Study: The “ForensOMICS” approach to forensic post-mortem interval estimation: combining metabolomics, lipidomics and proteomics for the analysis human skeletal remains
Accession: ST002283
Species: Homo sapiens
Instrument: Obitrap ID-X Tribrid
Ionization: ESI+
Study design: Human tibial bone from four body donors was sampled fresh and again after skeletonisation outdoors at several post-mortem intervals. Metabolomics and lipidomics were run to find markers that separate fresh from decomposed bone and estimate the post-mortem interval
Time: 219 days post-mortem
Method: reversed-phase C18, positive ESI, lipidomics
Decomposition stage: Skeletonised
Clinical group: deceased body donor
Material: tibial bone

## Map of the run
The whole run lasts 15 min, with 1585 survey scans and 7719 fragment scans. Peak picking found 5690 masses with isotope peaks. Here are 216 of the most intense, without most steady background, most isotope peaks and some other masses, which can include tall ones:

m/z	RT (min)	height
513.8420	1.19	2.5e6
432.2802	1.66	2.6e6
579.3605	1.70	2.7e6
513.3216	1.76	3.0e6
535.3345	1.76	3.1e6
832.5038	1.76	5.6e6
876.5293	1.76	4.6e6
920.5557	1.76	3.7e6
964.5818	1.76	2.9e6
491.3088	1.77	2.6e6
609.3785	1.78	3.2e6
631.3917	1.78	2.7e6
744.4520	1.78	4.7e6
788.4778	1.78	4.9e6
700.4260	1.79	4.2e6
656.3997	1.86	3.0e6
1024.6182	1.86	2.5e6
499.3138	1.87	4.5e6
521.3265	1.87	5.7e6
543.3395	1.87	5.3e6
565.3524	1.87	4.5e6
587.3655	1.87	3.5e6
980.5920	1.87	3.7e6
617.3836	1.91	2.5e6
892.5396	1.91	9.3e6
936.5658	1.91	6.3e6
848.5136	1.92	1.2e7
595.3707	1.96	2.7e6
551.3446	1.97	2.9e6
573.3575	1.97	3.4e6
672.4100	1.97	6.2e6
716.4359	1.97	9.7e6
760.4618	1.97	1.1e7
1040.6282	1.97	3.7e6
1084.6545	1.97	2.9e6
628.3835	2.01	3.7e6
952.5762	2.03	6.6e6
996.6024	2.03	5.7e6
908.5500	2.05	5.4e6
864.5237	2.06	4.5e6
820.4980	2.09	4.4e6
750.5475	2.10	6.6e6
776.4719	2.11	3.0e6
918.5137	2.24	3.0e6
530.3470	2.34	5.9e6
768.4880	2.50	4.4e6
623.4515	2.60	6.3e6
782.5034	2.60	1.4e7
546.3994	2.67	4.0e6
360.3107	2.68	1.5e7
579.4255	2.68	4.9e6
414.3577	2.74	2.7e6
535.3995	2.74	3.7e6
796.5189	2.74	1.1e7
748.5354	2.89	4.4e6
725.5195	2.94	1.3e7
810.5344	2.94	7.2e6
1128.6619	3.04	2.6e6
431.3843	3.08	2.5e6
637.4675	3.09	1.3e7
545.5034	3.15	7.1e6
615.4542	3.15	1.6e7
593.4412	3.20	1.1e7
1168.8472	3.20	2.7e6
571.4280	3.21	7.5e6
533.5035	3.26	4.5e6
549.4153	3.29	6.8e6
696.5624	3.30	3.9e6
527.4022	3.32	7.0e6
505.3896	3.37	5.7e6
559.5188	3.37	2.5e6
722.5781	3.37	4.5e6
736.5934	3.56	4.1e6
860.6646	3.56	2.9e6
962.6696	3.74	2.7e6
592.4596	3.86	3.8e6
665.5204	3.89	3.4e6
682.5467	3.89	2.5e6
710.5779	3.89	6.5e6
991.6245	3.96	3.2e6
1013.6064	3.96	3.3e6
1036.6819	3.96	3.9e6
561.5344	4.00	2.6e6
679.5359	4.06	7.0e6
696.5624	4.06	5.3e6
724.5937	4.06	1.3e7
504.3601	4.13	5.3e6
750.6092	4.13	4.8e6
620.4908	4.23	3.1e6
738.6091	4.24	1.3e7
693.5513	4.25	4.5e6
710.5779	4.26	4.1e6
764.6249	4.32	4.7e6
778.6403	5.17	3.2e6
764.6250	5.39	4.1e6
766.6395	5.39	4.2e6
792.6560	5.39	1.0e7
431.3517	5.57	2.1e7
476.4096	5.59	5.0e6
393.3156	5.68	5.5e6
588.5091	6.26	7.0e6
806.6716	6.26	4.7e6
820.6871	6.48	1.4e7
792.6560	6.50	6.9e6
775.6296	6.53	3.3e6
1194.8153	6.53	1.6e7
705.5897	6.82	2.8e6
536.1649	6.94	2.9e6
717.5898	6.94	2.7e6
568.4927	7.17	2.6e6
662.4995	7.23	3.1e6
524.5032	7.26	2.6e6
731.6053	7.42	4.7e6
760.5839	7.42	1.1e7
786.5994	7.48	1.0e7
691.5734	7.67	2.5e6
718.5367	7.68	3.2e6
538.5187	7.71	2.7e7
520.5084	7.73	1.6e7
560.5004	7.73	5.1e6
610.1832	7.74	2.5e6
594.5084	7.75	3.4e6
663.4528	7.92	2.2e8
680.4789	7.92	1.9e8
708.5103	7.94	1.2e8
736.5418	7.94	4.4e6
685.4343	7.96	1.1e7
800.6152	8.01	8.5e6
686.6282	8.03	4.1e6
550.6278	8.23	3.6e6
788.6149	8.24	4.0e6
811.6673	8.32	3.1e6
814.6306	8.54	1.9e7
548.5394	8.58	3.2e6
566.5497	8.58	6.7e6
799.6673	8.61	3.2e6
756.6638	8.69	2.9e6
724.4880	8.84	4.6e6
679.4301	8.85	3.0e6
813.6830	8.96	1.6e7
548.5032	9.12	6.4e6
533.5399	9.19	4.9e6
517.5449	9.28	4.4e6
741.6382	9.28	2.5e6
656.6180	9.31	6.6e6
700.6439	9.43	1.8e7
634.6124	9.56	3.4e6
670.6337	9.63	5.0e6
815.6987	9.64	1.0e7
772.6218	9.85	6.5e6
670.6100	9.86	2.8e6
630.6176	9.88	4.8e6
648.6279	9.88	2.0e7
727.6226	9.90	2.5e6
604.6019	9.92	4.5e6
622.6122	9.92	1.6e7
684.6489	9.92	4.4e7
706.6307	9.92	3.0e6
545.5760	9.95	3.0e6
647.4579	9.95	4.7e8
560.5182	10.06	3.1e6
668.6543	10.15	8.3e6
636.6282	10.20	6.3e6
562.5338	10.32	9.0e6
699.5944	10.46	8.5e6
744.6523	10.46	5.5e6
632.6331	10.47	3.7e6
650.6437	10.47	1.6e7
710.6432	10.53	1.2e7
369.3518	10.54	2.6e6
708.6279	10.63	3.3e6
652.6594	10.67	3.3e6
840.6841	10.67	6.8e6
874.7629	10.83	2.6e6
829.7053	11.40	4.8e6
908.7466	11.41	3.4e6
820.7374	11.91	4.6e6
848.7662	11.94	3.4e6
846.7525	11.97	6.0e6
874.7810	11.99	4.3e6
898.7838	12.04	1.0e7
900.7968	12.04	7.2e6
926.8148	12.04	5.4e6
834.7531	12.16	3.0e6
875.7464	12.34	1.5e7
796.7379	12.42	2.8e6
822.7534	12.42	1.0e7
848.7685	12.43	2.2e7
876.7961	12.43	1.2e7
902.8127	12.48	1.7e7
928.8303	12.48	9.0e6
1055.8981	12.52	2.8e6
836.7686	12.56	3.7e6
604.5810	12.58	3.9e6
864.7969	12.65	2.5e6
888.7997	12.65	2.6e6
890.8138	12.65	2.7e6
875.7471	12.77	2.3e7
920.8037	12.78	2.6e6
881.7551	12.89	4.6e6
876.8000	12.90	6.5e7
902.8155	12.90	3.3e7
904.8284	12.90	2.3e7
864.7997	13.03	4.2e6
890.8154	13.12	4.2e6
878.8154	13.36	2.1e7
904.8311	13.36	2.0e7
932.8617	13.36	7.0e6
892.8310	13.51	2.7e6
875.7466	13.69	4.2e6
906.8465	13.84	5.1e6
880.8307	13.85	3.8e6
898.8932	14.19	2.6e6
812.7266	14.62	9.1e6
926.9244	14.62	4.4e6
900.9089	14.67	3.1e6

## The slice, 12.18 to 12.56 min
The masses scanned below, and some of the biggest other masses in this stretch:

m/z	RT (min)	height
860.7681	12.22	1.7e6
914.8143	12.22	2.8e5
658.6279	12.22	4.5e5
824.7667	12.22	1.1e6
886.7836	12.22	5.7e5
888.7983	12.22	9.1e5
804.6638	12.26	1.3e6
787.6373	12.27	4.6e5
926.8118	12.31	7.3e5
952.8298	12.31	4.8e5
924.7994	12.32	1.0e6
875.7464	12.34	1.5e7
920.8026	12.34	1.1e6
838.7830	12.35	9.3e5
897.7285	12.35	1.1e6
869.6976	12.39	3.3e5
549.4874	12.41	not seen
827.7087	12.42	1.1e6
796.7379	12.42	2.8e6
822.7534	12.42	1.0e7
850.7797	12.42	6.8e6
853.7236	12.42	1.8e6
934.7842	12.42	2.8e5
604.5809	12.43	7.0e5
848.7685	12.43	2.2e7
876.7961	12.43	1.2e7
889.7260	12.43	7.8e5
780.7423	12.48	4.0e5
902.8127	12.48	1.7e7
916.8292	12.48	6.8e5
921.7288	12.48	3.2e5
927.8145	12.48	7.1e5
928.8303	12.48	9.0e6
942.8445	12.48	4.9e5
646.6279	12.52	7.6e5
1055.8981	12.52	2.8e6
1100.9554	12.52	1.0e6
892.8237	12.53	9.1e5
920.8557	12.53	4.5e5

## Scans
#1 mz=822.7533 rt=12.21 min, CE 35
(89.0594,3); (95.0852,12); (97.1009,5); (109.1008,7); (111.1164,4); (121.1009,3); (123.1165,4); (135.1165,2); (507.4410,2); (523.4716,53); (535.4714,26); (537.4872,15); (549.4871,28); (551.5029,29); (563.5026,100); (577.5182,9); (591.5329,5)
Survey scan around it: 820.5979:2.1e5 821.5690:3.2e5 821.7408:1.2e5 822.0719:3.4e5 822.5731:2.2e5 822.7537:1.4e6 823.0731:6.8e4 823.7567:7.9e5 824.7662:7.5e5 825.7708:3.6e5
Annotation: triacylglycerol; TG 48:1; C51H96O6; [M+NH4]+.
Assigned peaks: 591.5329 C38H71O4+; 577.5182 C37H69O4+; 563.5026 C36H67O4+; 551.5029 C35H67O4+; 549.4871 C35H65O4+; 537.4872 C34H65O4+; 535.4714 C34H63O4+; 523.4716 C33H63O4+; 123.1165 C9H15+; 109.1008 C8H13+; 97.1009 C7H13+; 95.0852 C7H11+

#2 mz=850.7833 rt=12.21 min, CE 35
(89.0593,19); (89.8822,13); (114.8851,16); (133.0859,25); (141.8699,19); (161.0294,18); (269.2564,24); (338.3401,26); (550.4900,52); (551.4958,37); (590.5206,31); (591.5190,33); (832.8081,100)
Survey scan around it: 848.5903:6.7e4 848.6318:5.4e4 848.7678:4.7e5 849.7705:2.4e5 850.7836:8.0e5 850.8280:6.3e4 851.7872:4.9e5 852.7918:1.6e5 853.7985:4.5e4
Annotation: The ion is C53H104NO6+. A better scan would help confirm this. Much of the strong signal is not assigned to this ion.

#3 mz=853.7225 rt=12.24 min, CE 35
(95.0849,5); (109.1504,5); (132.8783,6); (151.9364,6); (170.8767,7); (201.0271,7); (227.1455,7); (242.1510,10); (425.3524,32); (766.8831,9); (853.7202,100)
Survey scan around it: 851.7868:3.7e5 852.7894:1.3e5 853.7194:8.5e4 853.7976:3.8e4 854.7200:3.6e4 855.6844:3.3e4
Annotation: Ion formula probably C53H98NaO6+. A better scan would help confirm this.

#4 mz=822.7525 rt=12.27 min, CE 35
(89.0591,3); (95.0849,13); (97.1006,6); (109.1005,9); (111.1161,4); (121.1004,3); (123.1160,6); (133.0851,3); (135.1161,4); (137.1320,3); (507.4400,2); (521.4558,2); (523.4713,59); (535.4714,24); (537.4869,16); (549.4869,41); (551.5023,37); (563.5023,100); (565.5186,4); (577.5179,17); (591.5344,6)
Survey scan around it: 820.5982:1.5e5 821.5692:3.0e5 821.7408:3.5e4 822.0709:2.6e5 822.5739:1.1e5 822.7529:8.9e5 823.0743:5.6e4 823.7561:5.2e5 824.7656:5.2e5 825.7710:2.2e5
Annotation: Lipid: TG 48:1 (C51H96O6, [M+NH4]+).
Assigned peaks: 591.5344 C38H71O4+; 577.5179 C37H69O4+; 565.5186 C36H69O4+; 563.5023 C36H67O4+; 551.5023 C35H67O4+; 549.4869 C35H65O4+; 537.4869 C34H65O4+; 535.4714 C34H63O4+; 523.4713 C33H63O4+; 123.1160 C9H15+; 109.1005 C8H13+; 97.1006 C7H13+; 95.0849 C7H11+

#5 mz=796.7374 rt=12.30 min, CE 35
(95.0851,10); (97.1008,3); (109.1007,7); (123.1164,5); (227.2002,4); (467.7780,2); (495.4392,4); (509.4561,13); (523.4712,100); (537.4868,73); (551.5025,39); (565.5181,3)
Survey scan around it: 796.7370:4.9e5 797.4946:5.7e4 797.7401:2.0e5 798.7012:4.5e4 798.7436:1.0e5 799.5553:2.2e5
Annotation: Level 3: TG 46:0 | C49H94O6 | [M+NH4]+.
Assigned peaks: 551.5025 C35H67O4+; 537.4868 C34H65O4+; 523.4712 C33H63O4+; 509.4561 C32H61O4+; 495.4392 C31H59O4+; 123.1164 C9H15+; 109.1007 C8H13+; 95.0851 C7H11+

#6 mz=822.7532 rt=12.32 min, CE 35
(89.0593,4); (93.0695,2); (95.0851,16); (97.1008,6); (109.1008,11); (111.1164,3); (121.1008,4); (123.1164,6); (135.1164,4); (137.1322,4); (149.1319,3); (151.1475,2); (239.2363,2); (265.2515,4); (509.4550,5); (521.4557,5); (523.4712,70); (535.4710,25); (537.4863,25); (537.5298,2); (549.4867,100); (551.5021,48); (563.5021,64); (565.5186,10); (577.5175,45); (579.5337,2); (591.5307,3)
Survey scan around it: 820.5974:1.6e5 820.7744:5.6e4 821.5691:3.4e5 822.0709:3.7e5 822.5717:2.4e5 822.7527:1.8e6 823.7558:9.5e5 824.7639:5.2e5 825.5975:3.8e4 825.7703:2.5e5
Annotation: triacylglycerol; TG 48:1; C51H96O6; [M+NH4]+.
Assigned peaks: 577.5175 C37H69O4+; 565.5186 C36H69O4+; 563.5021 C36H67O4+; 551.5021 C35H67O4+; 549.4867 C35H65O4+; 537.4863 C34H65O4+; 535.4710 C34H63O4+; 523.4712 C33H63O4+; 521.4557 C33H61O4+; 509.4550 C32H61O4+; 123.1164 C9H15+; 121.1008 C9H13+; 109.1008 C8H13+; 97.1008 C7H13+; 95.0851 C7H11+

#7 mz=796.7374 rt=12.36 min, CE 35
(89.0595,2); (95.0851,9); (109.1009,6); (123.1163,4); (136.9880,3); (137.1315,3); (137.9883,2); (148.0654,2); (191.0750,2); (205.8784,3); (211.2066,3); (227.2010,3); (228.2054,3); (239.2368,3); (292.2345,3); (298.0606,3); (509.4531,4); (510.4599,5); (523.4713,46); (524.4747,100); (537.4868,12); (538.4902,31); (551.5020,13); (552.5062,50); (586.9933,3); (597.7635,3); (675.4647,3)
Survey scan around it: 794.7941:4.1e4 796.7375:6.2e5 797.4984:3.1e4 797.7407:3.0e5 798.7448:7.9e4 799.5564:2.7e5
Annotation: [M+NH4]+ of TG 46:0, C49H94O6 (rule-based lipid annotation).
Assigned peaks: 551.5020 C35H67O4+; 537.4868 C34H65O4+; 523.4713 C33H63O4+; 509.4531 C32H61O4+; 109.1009 C8H13+; 95.0851 C7H11+

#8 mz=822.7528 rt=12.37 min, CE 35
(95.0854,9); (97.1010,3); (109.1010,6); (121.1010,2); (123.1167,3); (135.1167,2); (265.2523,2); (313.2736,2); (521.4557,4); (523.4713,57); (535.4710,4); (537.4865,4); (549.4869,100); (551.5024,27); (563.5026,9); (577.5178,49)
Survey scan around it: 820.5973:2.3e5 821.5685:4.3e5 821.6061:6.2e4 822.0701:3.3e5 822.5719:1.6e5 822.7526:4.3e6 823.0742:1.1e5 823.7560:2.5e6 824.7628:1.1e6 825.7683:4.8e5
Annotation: triacylglycerol; TG 48:1; C51H96O6; [M+NH4]+. Sum composition; the individual chains are not resolved.
Assigned peaks: 577.5178 C37H69O4+; 563.5026 C36H67O4+; 551.5024 C35H67O4+; 549.4869 C35H65O4+; 523.4713 C33H63O4+; 109.1010 C8H13+; 95.0854 C7H11+

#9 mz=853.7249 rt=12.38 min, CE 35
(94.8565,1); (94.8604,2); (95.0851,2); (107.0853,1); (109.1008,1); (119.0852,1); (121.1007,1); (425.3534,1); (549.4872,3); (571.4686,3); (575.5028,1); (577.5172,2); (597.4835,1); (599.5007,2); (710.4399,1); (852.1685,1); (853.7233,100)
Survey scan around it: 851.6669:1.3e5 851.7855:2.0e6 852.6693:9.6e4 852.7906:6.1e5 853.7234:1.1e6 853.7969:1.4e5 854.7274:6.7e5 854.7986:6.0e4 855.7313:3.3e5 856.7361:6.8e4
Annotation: C53H98NaO6+; most likely C53H98O6 as [M+Na]+. No structure assigned. Likely class: Glycerolipids. A better scan would help confirm this.
Assigned peaks: 853.7233 precursor; 597.4835 C37H66NaO4+; 577.5172 C37H69O4+; 575.5028 C37H67O4+; 549.4872 C35H65O4+; 121.1007 C9H13+; 119.0852 C9H11+; 109.1008 C8H13+; 107.0853 C8H11+; 95.0851 C7H11+

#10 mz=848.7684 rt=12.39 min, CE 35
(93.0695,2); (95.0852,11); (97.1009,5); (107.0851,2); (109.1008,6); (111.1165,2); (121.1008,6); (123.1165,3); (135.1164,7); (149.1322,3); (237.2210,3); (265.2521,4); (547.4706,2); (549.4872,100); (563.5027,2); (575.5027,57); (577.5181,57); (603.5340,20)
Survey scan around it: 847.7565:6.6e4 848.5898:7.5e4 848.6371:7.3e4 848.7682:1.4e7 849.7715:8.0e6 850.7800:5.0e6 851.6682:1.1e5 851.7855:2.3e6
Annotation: Elutes with scan 9, and together they fit one molecule, C53H98O6, as [M+Na]+ there and [M+NH4]+ here. Lipid: TG 50:2 (C53H98O6, [M+NH4]+).
Assigned peaks: 603.5340 C39H71O4+; 577.5181 C37H69O4+; 575.5027 C37H67O4+; 549.4872 C35H65O4+; 265.2521 C18H33O+; 135.1164 C10H15+; 121.1008 C9H13+; 109.1008 C8H13+; 97.1009 C7H13+; 95.0852 C7H11+

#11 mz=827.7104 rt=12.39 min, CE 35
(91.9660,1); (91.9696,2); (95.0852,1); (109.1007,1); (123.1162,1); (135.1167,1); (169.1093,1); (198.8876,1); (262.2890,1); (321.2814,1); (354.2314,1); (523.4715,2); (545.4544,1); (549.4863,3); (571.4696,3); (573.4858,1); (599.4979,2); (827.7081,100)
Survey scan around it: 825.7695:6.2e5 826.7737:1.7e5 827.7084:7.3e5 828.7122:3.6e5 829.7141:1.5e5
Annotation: Elutes with scan 1, and together they fit one molecule, C51H96O6, as [M+NH4]+ there and [M+Na]+ here. So this ion is probably C51H96NaO6+.
Assigned peaks: 827.7081 precursor; 599.4979 C37H68NaO4+; 573.4858 C37H65O4+; 571.4696 C35H64NaO4+; 549.4863 C35H65O4+; 545.4544 C35H61O4+; 523.4715 C33H63O4+; 135.1167 C10H15+; 123.1162 C9H15+; 109.1007 C8H13+; 95.0852 C7H11+

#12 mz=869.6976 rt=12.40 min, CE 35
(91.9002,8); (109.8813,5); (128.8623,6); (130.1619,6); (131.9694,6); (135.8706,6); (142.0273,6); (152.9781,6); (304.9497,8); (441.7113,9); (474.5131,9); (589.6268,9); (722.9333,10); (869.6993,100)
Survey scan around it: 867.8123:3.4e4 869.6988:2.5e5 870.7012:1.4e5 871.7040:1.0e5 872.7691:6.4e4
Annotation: Elutes with scan 9, and the two masses fit one molecule, C53H98O6, as [M+Na]+ there and [M+K]+ here. So this ion is probably C53H98KO6+.

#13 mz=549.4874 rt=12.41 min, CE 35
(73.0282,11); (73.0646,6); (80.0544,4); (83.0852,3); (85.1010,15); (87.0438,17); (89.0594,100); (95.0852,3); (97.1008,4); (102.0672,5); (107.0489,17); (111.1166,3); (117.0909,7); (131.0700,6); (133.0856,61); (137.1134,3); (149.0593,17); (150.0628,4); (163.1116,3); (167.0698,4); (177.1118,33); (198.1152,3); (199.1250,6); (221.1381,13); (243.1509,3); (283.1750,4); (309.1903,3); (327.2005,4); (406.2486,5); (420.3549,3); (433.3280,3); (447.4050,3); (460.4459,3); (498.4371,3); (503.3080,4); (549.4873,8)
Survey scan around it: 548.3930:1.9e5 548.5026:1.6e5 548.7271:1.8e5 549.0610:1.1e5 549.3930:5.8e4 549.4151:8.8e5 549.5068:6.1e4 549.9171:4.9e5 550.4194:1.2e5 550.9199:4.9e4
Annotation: By mass alone: 131.0700 C6H11O3+, 117.0909 C6H13O2+, 107.0489 C7H7O+, 89.0594 C4H9O2+, 87.0438 C4H7O2+, 85.1010 C6H13+, 73.0646 C4H9O+, 73.0282 C3H5O2+.

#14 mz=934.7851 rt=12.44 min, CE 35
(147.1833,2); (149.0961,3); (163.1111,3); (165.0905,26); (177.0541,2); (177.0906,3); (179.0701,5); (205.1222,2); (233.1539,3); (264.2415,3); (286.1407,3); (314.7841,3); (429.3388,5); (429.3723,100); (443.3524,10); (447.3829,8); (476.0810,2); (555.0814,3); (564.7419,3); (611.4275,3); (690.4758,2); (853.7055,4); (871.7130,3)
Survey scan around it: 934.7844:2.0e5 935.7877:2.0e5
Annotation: [M+NH4]+ of C60H100O6; a weak lead is Cc1c(C)c2c(c(C)c1O)CC(CC(=O)OC1Cc3c(C)c(O)c(C)c(C)c3OC1(C)CCCC(C)CCCC(C)CCCC(C)C)C(C)(CCCC(C)CCCC(C)CCCC(C)C)O2 or something close to it. Likely class: Prenol lipids.
Ranked candidates for C60H100O6 [M+NH4]+: Cc1c(C)c2c(c(C)c1O)CC(CC(=O)OC1Cc3c(C)c(O)c(C)c(C)c3OC1(C)CCCC(C)CCCC(C)CCCC(C)C)C(C)(CCCC(C)CCCC(C)CCCC(C)C)O2 0.45; something else 0.55
Assigned peaks: 853.7055 C58H93O4+; 447.3829 C29H51O3+; 429.3723 C29H49O2+; 179.0701 C10H11O3+; 165.0905 C10H13O2+

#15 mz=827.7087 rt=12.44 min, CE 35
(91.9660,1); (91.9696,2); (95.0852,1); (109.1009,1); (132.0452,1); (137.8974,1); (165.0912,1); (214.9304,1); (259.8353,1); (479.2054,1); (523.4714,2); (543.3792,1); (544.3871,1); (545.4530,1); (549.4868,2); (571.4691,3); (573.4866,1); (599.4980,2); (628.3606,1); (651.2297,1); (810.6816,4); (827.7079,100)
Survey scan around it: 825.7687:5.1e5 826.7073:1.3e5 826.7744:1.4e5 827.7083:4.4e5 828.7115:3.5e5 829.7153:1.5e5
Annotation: This mass peaks at the same time as that of scan 1, and together they fit one molecule, C51H96O6, as [M+NH4]+ there and [M+Na]+ here. So this ion is probably C51H96NaO6+.

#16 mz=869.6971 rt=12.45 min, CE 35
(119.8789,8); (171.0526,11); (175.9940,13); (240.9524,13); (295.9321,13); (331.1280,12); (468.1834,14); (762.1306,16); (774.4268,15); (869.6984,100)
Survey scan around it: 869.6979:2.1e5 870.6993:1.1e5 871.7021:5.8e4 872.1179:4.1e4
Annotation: Comes out with scan 9, and the two masses fit one molecule, C53H98O6, as [M+Na]+ there and [M+K]+ here. The ion is then C53H98KO6+.

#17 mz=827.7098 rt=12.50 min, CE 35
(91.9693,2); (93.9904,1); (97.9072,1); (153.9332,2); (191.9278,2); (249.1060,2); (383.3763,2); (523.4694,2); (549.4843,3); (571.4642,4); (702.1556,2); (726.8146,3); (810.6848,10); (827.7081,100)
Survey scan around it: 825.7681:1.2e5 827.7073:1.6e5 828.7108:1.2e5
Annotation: This mass peaks at the same time as that of scan 1, and the two masses fit one molecule, C51H96O6, as [M+NH4]+ there and [M+Na]+ here. Without that clue: Ion formula probably C53H95O6+. A better scan would help confirm this.

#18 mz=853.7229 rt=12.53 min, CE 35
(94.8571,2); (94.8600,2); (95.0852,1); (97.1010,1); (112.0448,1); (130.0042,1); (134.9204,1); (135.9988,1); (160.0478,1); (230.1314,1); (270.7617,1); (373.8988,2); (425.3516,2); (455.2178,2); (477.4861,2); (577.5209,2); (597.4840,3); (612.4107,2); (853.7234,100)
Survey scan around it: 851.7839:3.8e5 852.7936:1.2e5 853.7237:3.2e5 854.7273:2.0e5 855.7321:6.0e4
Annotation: Appears at about the same time as scan 10, and together they fit one molecule, C53H98O6, as [M+NH4]+ there and [M+Na]+ here. So this ion is probably C53H98NaO6+.

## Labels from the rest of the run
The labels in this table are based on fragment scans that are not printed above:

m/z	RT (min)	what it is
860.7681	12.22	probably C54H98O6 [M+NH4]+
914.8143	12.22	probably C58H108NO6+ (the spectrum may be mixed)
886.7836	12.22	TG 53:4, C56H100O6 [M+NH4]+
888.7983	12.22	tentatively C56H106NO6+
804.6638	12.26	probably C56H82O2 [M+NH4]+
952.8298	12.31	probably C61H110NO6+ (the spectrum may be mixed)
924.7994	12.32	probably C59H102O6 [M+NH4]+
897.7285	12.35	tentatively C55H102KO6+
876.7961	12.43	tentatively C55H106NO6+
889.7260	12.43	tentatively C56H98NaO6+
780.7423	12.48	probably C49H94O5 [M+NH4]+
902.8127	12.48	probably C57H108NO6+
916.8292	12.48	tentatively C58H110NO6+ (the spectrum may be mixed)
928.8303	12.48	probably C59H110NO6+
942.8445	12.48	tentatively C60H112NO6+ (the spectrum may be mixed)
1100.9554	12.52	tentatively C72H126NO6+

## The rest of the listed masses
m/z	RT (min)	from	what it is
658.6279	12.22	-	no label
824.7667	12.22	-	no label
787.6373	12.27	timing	probably [M+H]+ of the molecule that gives 804.6638 (C56H82O2)
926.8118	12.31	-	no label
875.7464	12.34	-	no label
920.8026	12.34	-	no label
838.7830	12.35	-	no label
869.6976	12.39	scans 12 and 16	probably C53H98KO6+
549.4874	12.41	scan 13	no label
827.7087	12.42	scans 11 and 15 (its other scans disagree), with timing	probably [M+Na]+ of the molecule that gives 822.7534 (TG 48:1)
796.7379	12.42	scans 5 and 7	TG 46:0, C49H94O6 [M+NH4]+
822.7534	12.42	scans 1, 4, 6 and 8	TG 48:1, C51H96O6 [M+NH4]+
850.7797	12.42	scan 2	probably C53H104NO6+ (the spectrum may be mixed)
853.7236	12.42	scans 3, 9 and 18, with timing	probably [M+Na]+ of the molecule that gives 848.7685 (TG 50:2)
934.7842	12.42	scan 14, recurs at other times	tentatively Cc1c(C)c2c(c(C)c1O)CC(CC(=O)OC1Cc3c(C)c(O)c(C)c(C)c3OC1(C)CCCC(C)CCCC(C)CCCC(C)C)C(C)(CCCC(C)CCCC(C)CCCC(C)C)O2 or an isomer, C60H100O6 [M+NH4]+ (perhaps background, or a peak's tail)
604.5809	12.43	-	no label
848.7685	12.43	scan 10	TG 50:2, C53H98O6 [M+NH4]+
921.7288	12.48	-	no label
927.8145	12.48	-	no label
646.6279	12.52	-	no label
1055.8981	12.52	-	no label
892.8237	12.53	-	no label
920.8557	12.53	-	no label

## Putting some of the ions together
- At 12.26 min, 2 masses probably come from one molecule, C56H82O2: 804.6638 [M+NH4]+ and 787.6373 [M+H]+.
- At 12.42 min, 2 masses probably come from one molecule, TG 48:1 (C51H96O6): 822.7534 [M+NH4]+ and 827.7087 [M+Na]+.
- At 12.43 min, 2 masses probably come from one molecule, TG 50:2 (C53H98O6): 848.7685 [M+NH4]+ and 853.7236 [M+Na]+.